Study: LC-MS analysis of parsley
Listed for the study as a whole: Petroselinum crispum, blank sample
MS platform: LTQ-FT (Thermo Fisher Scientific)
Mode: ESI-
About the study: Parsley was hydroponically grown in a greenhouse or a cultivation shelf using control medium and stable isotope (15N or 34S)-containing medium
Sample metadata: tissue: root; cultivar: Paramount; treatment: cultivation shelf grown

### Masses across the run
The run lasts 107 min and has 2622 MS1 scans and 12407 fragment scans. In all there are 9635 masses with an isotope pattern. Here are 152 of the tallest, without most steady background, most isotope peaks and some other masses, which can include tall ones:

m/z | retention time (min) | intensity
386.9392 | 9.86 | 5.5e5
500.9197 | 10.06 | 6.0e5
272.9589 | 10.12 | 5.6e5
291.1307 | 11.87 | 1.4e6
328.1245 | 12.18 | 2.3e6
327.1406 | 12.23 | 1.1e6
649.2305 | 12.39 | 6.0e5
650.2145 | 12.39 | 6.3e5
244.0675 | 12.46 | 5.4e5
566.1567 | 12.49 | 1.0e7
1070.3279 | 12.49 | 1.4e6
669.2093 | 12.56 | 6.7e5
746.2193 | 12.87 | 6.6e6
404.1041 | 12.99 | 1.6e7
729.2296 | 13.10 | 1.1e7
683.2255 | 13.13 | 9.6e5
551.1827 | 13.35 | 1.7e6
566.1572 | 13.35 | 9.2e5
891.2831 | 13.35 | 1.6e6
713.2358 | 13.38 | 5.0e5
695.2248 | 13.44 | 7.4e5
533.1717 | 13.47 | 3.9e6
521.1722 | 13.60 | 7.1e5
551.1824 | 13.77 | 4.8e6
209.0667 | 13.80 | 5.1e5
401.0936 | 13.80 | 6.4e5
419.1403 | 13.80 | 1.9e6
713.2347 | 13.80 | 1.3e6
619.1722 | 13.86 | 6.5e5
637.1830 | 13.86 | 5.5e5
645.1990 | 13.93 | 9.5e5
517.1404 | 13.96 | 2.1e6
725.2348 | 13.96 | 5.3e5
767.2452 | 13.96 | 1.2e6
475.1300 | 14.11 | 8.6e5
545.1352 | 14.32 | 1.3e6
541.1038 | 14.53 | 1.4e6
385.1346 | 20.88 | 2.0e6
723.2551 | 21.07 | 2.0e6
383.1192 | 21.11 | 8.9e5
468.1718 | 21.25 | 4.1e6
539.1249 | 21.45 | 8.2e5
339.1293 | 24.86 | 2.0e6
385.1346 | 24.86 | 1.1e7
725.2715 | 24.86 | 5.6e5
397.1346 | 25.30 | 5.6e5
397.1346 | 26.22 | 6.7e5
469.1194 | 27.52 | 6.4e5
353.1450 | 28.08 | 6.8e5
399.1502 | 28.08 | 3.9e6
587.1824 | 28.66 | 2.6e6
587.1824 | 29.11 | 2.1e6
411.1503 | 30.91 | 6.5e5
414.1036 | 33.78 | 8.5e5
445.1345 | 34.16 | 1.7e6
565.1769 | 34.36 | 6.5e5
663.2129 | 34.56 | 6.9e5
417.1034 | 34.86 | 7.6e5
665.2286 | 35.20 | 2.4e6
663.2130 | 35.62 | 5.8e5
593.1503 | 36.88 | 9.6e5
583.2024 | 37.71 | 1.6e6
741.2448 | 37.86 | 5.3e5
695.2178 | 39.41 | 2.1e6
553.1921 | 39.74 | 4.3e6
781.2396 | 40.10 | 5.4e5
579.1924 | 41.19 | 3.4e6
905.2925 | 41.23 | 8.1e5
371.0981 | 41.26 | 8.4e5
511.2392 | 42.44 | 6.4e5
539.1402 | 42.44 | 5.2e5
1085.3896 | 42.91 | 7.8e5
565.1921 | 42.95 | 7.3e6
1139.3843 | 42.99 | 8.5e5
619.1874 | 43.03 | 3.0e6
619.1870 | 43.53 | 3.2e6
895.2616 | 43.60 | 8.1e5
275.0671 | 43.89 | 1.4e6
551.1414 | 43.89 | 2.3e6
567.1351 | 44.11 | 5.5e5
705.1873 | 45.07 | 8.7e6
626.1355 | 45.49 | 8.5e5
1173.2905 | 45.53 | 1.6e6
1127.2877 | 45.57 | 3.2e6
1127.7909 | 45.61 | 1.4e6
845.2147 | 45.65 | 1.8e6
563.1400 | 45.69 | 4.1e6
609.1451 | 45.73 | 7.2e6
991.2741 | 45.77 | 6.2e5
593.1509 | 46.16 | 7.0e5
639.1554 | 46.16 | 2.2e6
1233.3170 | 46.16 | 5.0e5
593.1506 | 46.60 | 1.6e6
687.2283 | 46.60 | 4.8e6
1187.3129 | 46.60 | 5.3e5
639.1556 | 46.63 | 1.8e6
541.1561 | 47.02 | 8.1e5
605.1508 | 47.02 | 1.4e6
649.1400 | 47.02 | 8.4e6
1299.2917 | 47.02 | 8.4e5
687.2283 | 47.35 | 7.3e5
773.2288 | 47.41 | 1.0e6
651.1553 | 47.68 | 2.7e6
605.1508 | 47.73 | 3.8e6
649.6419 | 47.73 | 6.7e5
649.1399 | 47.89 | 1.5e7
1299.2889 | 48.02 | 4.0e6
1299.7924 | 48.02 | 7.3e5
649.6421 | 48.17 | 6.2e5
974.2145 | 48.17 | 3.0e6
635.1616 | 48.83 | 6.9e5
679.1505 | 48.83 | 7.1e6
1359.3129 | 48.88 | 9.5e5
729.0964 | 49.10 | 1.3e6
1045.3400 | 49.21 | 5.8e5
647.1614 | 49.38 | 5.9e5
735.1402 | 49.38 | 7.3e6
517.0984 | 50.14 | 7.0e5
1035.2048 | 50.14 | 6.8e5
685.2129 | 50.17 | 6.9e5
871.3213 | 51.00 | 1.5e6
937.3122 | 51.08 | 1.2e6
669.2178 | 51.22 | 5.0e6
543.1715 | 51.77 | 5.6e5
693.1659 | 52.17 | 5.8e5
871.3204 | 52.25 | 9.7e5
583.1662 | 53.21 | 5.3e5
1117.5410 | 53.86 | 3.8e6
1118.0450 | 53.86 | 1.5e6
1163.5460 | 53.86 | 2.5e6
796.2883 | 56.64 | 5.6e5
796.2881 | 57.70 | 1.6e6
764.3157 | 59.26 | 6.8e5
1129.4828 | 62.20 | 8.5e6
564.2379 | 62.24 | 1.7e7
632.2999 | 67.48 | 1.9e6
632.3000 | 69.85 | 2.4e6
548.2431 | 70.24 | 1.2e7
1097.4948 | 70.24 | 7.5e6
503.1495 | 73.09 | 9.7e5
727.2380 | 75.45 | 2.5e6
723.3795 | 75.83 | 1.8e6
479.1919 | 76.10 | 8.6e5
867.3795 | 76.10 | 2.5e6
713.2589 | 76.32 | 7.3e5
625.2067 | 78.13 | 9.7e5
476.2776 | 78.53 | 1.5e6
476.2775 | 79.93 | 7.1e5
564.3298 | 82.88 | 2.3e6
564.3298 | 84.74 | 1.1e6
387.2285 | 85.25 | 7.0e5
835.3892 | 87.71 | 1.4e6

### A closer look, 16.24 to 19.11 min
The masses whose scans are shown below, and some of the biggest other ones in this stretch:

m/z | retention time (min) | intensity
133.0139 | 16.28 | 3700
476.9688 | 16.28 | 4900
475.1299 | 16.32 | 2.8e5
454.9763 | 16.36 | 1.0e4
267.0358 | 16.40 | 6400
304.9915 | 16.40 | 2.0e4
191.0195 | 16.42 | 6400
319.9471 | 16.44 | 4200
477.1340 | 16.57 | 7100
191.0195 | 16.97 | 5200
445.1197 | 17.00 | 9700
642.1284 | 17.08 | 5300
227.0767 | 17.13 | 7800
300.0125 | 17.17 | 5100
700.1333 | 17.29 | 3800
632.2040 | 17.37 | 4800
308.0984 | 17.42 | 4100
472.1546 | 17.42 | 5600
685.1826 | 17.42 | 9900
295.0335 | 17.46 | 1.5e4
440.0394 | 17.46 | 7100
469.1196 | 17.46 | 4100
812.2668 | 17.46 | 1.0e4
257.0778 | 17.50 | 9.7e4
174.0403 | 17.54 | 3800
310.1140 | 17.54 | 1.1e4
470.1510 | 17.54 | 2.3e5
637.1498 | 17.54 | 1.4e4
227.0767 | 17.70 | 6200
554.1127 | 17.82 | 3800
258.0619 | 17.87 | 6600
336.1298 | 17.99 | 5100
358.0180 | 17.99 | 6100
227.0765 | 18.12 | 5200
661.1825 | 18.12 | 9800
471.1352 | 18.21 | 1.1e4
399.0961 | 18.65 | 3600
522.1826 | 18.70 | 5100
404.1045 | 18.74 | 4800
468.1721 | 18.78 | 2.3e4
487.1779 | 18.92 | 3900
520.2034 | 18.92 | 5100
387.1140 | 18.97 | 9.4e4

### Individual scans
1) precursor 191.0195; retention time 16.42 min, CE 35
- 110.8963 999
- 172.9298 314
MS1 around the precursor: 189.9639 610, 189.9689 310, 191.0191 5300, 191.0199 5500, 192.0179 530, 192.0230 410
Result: Composition C6H7O7-; not identified further. This scan alone may not settle the call. Much of the strong signal is not assigned to this ion.

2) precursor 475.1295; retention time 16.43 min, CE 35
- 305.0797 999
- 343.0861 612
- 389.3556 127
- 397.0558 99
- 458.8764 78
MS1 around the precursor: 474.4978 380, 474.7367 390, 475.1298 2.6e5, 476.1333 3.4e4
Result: Neutral losses: C5H8O4 to 343.0861. Formula candidates: C21H23N4O7S- 0.11.

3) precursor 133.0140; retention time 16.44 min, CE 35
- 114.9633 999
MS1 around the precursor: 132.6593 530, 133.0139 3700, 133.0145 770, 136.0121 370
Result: Tentative composition C4H5O5-. Much of the strong signal is not assigned to this ion.

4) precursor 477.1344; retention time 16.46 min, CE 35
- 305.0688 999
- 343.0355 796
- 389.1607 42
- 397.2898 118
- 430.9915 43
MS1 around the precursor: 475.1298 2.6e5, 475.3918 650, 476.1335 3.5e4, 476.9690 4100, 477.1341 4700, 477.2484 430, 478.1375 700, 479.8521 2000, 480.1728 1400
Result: Formula candidates: C22H25N2O8S- 0.14. The spectrum may be mixed.

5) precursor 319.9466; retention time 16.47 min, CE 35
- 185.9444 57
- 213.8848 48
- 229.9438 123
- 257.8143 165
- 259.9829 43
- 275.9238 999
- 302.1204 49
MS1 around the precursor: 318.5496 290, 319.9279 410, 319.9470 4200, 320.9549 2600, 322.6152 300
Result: Likely inorganic or metal-containing ion. Confidence 0.65.

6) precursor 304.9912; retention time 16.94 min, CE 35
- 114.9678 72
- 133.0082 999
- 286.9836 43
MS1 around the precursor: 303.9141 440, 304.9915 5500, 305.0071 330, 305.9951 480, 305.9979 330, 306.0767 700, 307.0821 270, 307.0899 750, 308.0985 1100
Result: Likely inorganic or metal-containing ion. This scan alone may not settle the call. Confidence 0.78.

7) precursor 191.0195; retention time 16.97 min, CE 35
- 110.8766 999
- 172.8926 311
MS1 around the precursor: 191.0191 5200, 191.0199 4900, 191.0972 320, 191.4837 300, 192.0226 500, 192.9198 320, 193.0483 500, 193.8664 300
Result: Tentative composition C6H7O7-. Much of the strong signal is not assigned to this ion. The spectrum may be mixed.

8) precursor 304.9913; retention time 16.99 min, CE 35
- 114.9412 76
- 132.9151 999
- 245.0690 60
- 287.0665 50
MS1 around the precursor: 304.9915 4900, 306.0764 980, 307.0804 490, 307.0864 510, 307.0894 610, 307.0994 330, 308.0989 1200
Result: Likely inorganic or metal-containing ion. This scan alone may not settle the call. Confidence 0.78.

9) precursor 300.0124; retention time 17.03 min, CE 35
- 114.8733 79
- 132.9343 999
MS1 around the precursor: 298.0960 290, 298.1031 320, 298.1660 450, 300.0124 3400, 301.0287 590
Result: Likely inorganic or metal-containing ion. Confidence 0.65.

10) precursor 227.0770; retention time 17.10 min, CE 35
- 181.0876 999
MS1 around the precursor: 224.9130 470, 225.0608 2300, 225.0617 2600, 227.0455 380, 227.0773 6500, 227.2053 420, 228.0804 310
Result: Tentative composition C7H15O8-. Another ion of the same compound would help confirm this. Much of the strong signal is not assigned to this ion.

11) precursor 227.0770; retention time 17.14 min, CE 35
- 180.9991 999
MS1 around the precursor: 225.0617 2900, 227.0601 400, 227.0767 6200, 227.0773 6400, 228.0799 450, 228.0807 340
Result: Tentative composition C7H15O8-. Another ion of the same compound would help confirm this. Much of the strong signal is not assigned to this ion. The spectrum may be mixed.

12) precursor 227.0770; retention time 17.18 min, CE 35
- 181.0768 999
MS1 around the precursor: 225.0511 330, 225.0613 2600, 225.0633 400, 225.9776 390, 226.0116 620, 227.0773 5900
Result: Tentative composition C7H15O8-. Another ion of the same compound would help confirm this. Much of the strong signal is not assigned to this ion.

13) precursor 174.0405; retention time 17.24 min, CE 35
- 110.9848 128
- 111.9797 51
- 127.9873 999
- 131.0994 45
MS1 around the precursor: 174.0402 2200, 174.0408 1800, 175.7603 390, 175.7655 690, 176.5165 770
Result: Tentative composition C6H8NO5-. Much of the strong signal is not assigned to this ion.

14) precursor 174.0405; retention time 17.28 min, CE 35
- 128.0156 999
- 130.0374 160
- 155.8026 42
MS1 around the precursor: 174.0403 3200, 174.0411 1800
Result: Tentative composition C6H8NO5-. Much of the strong signal is not assigned to this ion.

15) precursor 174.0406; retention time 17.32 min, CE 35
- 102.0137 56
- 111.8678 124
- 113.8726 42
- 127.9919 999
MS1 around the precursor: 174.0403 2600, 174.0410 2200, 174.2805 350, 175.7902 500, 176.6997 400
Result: Tentative composition C6H8NO5-. Much of the strong signal is not assigned to this ion.

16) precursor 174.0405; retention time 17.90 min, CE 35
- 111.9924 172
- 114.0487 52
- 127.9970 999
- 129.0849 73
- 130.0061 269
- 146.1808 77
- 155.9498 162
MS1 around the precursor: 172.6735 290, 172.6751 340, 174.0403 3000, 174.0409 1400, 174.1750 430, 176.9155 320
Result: Tentative composition C6H8NO5-. Much of the strong signal is not assigned to this ion.

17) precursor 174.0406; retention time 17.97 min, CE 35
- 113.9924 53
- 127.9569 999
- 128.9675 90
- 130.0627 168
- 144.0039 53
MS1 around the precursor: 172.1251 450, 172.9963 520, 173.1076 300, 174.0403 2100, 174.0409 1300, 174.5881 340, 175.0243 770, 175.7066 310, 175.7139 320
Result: Tentative composition C6H8NO5-. Much of the strong signal is not assigned to this ion.

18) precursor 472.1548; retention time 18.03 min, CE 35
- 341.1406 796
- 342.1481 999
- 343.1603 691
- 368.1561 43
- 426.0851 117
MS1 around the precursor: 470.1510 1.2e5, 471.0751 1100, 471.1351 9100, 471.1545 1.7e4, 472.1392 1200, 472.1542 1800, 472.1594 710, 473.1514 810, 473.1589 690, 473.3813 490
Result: Formula candidates: C23H26N3O6S- 0.51. If right, neutral C23H27N3O6S, [M-H]-. The spectrum may be mixed.

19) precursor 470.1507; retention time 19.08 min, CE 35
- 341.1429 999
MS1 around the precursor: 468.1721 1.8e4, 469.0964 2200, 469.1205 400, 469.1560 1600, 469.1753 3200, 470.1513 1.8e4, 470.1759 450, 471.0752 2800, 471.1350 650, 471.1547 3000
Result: Formula candidates: C21H30NO7P2- 0.32.

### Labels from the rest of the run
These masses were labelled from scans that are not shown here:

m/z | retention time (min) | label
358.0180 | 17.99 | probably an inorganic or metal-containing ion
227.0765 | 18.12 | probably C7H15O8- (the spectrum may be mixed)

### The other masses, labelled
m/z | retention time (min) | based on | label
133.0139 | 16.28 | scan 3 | tentatively C4H5O5- (the spectrum may be mixed)
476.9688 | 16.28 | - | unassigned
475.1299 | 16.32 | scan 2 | unassigned
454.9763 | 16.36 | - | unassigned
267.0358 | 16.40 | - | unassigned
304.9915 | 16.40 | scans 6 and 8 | probably an inorganic or metal-containing ion
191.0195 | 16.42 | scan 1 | probably C6H7O7- (the spectrum may be mixed)
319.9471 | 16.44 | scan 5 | probably an inorganic or metal-containing ion
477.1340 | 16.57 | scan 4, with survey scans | probably an isotope peak of 475.1299
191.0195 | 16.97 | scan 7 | tentatively C6H7O7- (the spectrum may be mixed)
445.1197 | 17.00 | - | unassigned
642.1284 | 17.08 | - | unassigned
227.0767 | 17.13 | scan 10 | tentatively C7H15O8- (the spectrum may be mixed)
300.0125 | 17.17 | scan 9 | probably an inorganic or metal-containing ion
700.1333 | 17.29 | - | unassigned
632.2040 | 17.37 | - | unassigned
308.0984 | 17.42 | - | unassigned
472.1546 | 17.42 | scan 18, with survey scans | probably an isotope peak of 470.1510
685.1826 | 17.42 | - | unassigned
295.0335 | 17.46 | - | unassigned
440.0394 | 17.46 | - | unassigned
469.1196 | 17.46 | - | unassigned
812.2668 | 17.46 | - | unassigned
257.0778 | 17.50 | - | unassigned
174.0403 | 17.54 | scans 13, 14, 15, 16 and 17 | tentatively C6H8NO5- (the spectrum may be mixed)
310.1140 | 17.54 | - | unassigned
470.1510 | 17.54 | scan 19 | unassigned
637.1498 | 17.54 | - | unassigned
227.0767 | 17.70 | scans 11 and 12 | tentatively C7H15O8- (the spectrum may be mixed)
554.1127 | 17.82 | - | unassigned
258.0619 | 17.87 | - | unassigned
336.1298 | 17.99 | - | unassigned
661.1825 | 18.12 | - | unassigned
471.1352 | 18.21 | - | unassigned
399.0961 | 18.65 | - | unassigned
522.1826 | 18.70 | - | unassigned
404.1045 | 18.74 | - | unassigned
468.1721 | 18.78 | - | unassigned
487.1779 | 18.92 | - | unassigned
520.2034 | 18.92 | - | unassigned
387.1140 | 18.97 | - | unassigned